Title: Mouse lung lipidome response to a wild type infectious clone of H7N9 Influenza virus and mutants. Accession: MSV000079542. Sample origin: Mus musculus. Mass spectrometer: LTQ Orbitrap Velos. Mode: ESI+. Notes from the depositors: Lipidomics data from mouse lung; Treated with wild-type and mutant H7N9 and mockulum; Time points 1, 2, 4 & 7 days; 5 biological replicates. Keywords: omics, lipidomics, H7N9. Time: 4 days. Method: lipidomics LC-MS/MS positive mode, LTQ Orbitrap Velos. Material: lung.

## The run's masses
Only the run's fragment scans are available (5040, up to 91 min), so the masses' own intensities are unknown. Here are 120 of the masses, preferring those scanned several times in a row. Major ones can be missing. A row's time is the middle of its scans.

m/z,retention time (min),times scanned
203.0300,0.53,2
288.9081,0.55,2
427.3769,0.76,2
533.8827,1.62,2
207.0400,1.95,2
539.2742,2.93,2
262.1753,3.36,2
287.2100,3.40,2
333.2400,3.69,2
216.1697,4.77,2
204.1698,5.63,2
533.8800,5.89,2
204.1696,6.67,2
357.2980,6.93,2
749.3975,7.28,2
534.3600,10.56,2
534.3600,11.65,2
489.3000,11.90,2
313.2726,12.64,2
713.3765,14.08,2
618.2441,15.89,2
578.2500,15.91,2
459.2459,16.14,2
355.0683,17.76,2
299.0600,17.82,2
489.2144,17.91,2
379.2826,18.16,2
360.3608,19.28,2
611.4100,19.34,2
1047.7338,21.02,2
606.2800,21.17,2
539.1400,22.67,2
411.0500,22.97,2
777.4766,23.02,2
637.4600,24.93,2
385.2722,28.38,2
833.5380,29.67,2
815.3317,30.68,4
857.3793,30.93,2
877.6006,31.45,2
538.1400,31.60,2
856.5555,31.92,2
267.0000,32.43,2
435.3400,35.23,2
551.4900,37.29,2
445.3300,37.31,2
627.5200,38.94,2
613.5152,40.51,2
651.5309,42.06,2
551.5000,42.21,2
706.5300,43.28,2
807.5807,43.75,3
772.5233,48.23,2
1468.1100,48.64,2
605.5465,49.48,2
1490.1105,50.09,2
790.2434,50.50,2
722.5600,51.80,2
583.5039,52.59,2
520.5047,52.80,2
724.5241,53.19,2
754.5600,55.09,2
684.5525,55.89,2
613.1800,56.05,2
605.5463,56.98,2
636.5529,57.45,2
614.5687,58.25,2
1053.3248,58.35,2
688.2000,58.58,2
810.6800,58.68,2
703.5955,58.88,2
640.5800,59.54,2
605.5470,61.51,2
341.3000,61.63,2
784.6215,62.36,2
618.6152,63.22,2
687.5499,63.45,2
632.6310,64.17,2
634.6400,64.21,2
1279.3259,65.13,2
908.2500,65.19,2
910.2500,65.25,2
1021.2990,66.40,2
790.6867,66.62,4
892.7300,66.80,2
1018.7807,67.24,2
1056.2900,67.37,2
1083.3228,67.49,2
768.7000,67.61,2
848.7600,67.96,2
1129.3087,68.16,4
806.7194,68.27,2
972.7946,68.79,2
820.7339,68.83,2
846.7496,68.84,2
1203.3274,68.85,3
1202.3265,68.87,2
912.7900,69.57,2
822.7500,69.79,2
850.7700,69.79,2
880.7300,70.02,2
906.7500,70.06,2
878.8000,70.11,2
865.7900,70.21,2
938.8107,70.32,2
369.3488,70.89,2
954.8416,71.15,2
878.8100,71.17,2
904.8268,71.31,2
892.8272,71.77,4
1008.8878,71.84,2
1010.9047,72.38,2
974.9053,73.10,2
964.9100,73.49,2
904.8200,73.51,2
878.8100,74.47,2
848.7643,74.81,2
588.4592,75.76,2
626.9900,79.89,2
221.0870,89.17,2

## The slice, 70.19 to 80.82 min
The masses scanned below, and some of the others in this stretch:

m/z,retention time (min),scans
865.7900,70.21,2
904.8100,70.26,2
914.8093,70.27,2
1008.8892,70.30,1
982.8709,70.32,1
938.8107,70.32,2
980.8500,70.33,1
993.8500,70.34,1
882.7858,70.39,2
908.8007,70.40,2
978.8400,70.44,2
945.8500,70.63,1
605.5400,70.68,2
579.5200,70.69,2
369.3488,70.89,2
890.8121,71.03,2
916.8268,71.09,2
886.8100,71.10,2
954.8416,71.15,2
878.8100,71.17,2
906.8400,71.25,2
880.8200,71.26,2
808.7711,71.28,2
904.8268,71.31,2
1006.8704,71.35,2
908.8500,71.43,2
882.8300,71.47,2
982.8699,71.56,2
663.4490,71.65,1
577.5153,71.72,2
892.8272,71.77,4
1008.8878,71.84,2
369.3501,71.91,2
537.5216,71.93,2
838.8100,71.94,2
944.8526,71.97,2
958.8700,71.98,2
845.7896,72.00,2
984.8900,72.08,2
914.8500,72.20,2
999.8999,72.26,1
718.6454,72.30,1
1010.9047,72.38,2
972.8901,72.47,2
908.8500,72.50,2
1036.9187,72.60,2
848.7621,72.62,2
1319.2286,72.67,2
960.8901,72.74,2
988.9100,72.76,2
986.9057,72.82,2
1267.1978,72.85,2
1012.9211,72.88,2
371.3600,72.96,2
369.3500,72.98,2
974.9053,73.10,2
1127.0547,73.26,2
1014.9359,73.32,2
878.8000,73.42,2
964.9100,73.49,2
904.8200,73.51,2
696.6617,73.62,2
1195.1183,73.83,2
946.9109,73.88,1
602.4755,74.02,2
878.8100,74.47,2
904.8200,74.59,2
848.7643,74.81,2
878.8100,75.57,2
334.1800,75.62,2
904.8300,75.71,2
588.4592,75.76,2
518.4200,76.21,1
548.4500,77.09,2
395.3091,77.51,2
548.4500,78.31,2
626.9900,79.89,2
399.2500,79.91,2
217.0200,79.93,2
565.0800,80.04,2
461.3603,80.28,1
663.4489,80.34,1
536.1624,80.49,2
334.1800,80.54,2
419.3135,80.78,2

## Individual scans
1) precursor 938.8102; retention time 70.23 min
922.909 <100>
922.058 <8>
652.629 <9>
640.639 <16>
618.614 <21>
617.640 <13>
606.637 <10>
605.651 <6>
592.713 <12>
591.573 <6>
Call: Best ion formula, uncertain: C60H108NO6+. Some main peaks are unassigned, so the spectrum may be mixed.

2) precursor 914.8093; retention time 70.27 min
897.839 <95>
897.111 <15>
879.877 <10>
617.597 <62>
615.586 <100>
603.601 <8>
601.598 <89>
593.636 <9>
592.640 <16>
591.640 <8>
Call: Best ion formula, uncertain: C58H108NO6+. This scan alone may not settle the call.

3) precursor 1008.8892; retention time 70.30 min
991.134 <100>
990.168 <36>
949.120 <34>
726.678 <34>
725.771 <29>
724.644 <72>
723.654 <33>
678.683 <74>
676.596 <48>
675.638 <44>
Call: Best ion formula, uncertain: C65H118NO6+.

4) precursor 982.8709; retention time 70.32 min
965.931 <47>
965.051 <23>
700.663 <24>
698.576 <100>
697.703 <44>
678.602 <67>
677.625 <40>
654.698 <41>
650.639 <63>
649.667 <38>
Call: Best ion formula, uncertain: C63H116NO6+.

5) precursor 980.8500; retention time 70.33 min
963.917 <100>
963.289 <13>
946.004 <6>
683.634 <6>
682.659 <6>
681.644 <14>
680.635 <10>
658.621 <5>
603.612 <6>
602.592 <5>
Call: Best ion formula, uncertain: C63H112NO6+. What was isolated is the M+2 isotope of that ion.

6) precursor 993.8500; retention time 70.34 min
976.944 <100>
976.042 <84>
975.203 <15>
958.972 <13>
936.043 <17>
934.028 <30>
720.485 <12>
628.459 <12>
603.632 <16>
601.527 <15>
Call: Best ion formula, uncertain: C63H113N2O6+. This ion alone may not settle the call.

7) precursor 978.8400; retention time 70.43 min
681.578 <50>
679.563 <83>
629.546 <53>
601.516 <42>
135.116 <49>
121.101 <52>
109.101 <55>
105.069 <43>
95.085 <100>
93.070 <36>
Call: Lipid: TG 60:7 (C63H108O6, [M+NH4]+).
Peak assignments: m/z 93.070 C7H9+; m/z 95.085 C7H11+; m/z 105.069 C8H9+; m/z 109.101 C8H13+; m/z 121.101 C9H13+; m/z 135.116 C10H15+; m/z 601.516 C39H69O4+; m/z 629.546 C41H73O4+; m/z 679.563 C45H75O4+; m/z 681.578 C45H77O4+

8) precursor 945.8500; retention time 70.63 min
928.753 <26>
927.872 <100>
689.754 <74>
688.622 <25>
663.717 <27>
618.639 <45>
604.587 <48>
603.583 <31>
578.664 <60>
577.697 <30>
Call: Best ion formula, uncertain: C59H113N2O6+. This ion alone may not settle the call.

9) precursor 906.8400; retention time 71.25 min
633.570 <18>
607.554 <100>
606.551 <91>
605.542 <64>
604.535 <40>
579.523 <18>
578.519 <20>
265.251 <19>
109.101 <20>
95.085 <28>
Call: Precursor ion composition C57H112NO6+; no structure assigned.
Peak assignments: m/z 95.085 C7H11+; m/z 109.101 C8H13+; m/z 265.251 C18H33O+

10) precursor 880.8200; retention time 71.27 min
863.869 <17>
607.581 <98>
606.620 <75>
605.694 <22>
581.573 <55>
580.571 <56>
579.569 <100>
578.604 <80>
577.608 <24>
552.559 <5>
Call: Best ion formula, uncertain: C55H108NO6+. What was isolated is the M+2 isotope of that ion.

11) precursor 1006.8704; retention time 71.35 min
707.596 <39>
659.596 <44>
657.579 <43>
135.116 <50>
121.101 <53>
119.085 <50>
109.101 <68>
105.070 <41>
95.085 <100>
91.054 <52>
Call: [M+NH4]+ of TG 62:7, C65H112O6 (rule-based lipid annotation). Sum composition; the individual chains are not resolved.
Peak assignments: m/z 91.054 C7H7+; m/z 95.085 C7H11+; m/z 105.070 C8H9+; m/z 109.101 C8H13+; m/z 119.085 C9H11+; m/z 121.101 C9H13+; m/z 135.116 C10H15+; m/z 657.579 C43H77O4+; m/z 659.596 C43H79O4+; m/z 707.596 C47H79O4+

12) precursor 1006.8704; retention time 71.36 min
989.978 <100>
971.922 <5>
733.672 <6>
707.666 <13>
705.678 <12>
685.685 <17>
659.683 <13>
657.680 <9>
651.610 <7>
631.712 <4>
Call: Ion formula C65H116NO6+; adduct and structure open. This scan alone may not settle the call. Some main peaks are unassigned, so the spectrum may be mixed.

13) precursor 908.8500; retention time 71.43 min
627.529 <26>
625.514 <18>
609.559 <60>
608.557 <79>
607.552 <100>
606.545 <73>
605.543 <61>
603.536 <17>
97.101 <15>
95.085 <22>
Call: By mass alone: 97.101 C7H13+, 95.085 C7H11+.

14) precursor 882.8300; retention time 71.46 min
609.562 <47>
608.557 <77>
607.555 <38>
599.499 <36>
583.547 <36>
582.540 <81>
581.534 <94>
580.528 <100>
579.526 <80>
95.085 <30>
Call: By mass alone: 95.085 C7H11+.

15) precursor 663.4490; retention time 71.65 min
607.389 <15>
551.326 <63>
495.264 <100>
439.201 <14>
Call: Likely Tris(2,4-di-tert-butylphenyl)phosphate, CC(C)(C)c1ccc(OP(=O)(Oc2ccc(C(C)(C)C)cc2C(C)(C)C)Oc2ccc(C(C)(C)C)cc2C(C)(C)C)c(C(C)(C)C)c1 (C42H63O4P, [M+H]+). Class: Organic phosphoric acids and derivatives.
Possible structures for C42H63O4P [M+H]+ (probability): Tris(2,4-di-tert-butylphenyl)phosphate, CC(C)(C)c1ccc(OP(=O)(Oc2ccc(C(C)(C)C)cc2C(C)(C)C)Oc2ccc(C(C)(C)C)cc2C(C)(C)C)c(C(C)(C)C)c1 0.80; tris(3,5-ditert-butylphenyl) phosphate, CC(C)(C)c1cc(OP(=O)(Oc2cc(C(C)(C)C)cc(C(C)(C)C)c2)Oc2cc(C(C)(C)C)cc(C(C)(C)C)c2)cc(C(C)(C)C)c1 0.04; something else 0.16
Peak assignments: m/z 439.201 C26H32O4P+; m/z 495.264 C30H40O4P+; m/z 551.326 C34H48O4P+; m/z 607.389 C38H56O4P+

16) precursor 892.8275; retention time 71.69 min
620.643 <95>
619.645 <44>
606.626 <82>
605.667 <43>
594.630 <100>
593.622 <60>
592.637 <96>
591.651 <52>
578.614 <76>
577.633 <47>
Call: Best ion formula, uncertain: C56H110NO6+. This scan alone may not settle the call.
Peak assignments: m/z 592.637 C40H82NO+; m/z 593.622 C40H81O2+

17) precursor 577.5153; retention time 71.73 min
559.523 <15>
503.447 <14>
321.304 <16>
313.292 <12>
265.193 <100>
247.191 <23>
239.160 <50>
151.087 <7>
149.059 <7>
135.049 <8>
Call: Ion formula C37H69O4+; adduct and structure open. This scan alone may not settle the call.

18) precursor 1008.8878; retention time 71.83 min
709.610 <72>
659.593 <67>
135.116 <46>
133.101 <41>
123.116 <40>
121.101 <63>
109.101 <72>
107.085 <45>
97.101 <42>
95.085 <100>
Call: Lipid: TG 62:6 (C65H114O6, [M+NH4]+). Only the total of carbons and double bonds is known.
Peak assignments: m/z 95.085 C7H11+; m/z 97.101 C7H13+; m/z 107.085 C8H11+; m/z 109.101 C8H13+; m/z 121.101 C9H13+; m/z 123.116 C9H15+; m/z 133.101 C10H13+; m/z 135.116 C10H15+; m/z 659.593 C43H79O4+; m/z 709.610 C47H81O4+

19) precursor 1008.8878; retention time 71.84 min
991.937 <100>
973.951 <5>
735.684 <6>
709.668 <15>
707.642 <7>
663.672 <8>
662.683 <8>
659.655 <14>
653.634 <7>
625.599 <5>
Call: Best ion formula, uncertain: C65H118NO6+. This scan alone may not settle the call. Some main peaks are unassigned, so the spectrum may be mixed.

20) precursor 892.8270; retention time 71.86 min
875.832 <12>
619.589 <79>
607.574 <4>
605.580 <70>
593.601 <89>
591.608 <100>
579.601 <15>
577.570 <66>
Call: Best ion formula, uncertain: C56H110NO6+.

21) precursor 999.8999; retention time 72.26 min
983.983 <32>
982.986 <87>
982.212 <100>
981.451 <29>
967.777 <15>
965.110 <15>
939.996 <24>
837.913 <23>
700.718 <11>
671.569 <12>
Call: Best ion formula, uncertain: C63H119N2O6+. This ion alone may not settle the call.

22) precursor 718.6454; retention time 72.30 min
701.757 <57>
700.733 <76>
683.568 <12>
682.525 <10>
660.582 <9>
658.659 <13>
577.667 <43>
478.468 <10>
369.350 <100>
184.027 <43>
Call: CE 22:4, C49H80O2, [M+NH4]+; cholesteryl ester by its class-specific fragments.
Peak assignments: m/z 369.350 C27H45+

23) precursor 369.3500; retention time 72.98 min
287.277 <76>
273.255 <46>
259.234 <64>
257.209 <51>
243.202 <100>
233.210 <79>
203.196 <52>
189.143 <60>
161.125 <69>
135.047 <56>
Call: Ion formula C27H45+; adduct and structure open. This scan alone may not settle the call. Some main peaks are unassigned, so the spectrum may be mixed.

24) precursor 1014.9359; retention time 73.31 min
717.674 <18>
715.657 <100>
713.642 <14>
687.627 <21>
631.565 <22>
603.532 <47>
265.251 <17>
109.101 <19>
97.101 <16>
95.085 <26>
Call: Lipid: TG 62:3 (C65H120O6, [M+NH4]+). Sum composition; the individual chains are not resolved.
Peak assignments: m/z 95.085 C7H11+; m/z 97.101 C7H13+; m/z 109.101 C8H13+; m/z 265.251 C18H33O+; m/z 603.532 C39H71O4+; m/z 631.565 C41H75O4+; m/z 687.627 C45H83O4+; m/z 713.642 C47H85O4+; m/z 715.657 C47H87O4+; m/z 717.674 C47H89O4+

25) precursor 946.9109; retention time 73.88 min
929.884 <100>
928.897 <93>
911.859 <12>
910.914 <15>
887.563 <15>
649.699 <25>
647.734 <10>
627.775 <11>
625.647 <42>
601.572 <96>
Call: Ion formula C61H120NO5+; adduct and structure open. Class: Fatty Acyls.
Peak assignments: m/z 601.572 C37H77O5+; m/z 625.647 C41H85O3+; m/z 929.884 C61H117O5+

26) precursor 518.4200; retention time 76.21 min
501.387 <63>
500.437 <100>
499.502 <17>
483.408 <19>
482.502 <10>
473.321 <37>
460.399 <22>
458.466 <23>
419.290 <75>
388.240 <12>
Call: Best ion formula, uncertain: C32H56NO4+. This scan alone may not settle the call. Some main peaks are unassigned, so the spectrum may be mixed.

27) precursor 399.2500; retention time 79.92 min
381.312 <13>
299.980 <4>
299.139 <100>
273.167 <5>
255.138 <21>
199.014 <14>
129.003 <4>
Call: Ion formula C18H40O7P+; adduct and structure open. This scan alone may not settle the call. Some main peaks are unassigned, so the spectrum may be mixed.

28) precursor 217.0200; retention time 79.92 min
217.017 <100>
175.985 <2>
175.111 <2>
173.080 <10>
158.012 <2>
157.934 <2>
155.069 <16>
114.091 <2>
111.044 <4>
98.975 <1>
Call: Unknown.

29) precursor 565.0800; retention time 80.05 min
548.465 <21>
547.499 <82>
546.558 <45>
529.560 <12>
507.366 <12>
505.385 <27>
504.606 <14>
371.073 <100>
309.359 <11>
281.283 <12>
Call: [M+H]+ of C16H26N2O16P2; a weak lead is dTDP-D-glucose, Cc1cn(C2CC(O)C(COP(=O)(O)OP(=O)(O)OC3OC(CO)C(O)C(O)C3O)O2)c(=O)[nH]c1=O or something close to it.

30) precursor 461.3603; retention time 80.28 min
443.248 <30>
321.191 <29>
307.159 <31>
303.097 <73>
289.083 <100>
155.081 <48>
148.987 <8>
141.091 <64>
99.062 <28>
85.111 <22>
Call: Ion formula C29H49O4+; adduct and structure open. This scan alone may not settle the call. Some main peaks are unassigned, so the spectrum may be mixed.

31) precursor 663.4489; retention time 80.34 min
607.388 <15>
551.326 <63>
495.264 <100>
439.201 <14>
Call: Likely Tris(2,4-di-tert-butylphenyl)phosphate, CC(C)(C)c1ccc(OP(=O)(Oc2ccc(C(C)(C)C)cc2C(C)(C)C)Oc2ccc(C(C)(C)C)cc2C(C)(C)C)c(C(C)(C)C)c1 (C42H63O4P, [M+H]+). Class: Organic phosphoric acids and derivatives.
Possible structures for C42H63O4P [M+H]+ (probability): Tris(2,4-di-tert-butylphenyl)phosphate, CC(C)(C)c1ccc(OP(=O)(Oc2ccc(C(C)(C)C)cc2C(C)(C)C)Oc2ccc(C(C)(C)C)cc2C(C)(C)C)c(C(C)(C)C)c1 0.80; tris(3,5-ditert-butylphenyl) phosphate, CC(C)(C)c1cc(OP(=O)(Oc2cc(C(C)(C)C)cc(C(C)(C)C)c2)Oc2cc(C(C)(C)C)cc(C(C)(C)C)c2)cc(C(C)(C)C)c1 0.04; something else 0.16
Peak assignments: m/z 439.201 C26H32O4P+; m/z 495.264 C30H40O4P+; m/z 551.326 C34H48O4P+; m/z 607.388 C38H56O4P+

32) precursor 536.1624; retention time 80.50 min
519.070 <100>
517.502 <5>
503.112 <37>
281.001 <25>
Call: Likely siloxane background ion. This scan alone may not settle the call.

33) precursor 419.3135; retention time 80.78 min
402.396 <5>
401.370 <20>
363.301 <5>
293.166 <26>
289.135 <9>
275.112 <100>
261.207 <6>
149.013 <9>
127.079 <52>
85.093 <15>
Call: Ion formula C26H43O4+; adduct and structure open. This scan alone may not settle the call. Some main peaks are unassigned, so the spectrum may be mixed.

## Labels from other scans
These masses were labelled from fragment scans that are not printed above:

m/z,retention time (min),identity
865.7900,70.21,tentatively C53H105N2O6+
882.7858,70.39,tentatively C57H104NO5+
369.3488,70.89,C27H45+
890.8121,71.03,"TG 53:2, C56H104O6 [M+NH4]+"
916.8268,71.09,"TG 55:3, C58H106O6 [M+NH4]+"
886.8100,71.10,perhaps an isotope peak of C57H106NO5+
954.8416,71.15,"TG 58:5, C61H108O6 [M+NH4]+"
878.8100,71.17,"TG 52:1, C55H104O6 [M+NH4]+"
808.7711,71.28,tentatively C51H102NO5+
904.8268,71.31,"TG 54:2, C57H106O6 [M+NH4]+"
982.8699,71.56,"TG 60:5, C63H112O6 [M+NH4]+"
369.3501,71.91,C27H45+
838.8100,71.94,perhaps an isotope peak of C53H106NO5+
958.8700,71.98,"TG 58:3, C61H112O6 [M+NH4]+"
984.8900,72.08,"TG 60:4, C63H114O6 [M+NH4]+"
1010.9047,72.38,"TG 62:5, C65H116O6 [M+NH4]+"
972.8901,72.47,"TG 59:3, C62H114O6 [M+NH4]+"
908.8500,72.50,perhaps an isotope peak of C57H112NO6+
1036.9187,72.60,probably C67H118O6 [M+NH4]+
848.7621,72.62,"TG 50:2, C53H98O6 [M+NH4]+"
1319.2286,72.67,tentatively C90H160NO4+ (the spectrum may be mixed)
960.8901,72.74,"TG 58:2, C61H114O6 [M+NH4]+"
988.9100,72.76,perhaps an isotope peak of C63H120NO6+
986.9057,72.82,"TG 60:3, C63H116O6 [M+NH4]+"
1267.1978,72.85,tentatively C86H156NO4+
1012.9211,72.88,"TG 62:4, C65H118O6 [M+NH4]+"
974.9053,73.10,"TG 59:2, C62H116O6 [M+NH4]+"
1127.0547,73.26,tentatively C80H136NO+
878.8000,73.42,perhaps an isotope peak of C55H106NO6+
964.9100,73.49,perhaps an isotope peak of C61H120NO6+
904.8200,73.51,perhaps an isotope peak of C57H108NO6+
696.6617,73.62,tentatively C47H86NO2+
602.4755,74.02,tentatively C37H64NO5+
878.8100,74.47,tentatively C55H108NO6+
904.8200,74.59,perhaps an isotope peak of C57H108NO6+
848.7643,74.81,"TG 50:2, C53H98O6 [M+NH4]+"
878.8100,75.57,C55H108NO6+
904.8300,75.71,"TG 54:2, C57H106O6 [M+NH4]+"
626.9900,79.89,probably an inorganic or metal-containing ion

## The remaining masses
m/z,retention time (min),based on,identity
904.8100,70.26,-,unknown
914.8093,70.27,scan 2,tentatively C58H108NO6+
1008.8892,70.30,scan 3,tentatively C65H118NO6+
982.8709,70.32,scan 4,tentatively C63H116NO6+
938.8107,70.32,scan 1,tentatively C60H108NO6+ (the spectrum may be mixed)
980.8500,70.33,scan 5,perhaps an isotope peak of C63H112NO6+
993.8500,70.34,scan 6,tentatively C63H113N2O6+
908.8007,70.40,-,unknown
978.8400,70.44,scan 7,"TG 60:7, C63H108O6 [M+NH4]+"
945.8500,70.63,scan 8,tentatively C59H113N2O6+
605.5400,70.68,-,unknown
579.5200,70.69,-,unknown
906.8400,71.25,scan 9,C57H112NO6+
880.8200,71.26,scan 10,perhaps an isotope peak of C55H108NO6+
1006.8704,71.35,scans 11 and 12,"TG 62:7, C65H112O6 [M+NH4]+"
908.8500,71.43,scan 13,unknown
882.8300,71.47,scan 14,unknown
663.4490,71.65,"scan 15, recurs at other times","likely Tris(2,4-di-tert-butylphenyl)phosphate, C42H63O4P [M+H]+, usually a lab contaminant (perhaps background, or a peak's tail)"
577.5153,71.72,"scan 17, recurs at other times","probably C37H69O4+ (perhaps background, or a peak's tail)"
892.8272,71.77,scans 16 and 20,tentatively C56H110NO6+
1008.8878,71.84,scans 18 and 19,"TG 62:6, C65H114O6 [M+NH4]+"
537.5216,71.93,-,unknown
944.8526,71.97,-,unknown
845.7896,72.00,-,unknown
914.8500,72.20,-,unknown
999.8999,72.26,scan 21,tentatively C63H119N2O6+
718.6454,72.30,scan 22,"CE 22:4, C49H80O2 [M+NH4]+"
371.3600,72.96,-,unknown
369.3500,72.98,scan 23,probably C27H45+ (the spectrum may be mixed)
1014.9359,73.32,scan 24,"TG 62:3, C65H120O6 [M+NH4]+"
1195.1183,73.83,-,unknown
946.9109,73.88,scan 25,C61H120NO5+
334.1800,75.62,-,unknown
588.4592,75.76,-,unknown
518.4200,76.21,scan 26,tentatively C32H56NO4+ (the spectrum may be mixed)
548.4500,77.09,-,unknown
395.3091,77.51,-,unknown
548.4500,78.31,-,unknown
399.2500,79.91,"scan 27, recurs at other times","probably C18H40O7P+ (the spectrum may be mixed) (perhaps background, or a peak's tail)"
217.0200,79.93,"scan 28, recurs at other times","unknown (perhaps background, or a peak's tail)"
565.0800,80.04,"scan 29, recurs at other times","tentatively dTDP-D-glucose or an isomer, C16H26N2O16P2 [M+H]+ (perhaps background, or a peak's tail)"
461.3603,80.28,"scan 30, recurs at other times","probably C29H49O4+ (the spectrum may be mixed) (perhaps background, or a peak's tail)"
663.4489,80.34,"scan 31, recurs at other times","likely Tris(2,4-di-tert-butylphenyl)phosphate, C42H63O4P [M+H]+, usually a lab contaminant (perhaps background, or a peak's tail)"
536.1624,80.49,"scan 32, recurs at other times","probably a siloxane background ion (perhaps background, or a peak's tail)"
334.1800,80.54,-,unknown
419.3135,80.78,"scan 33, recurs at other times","probably C26H43O4+ (the spectrum may be mixed) (perhaps background, or a peak's tail)"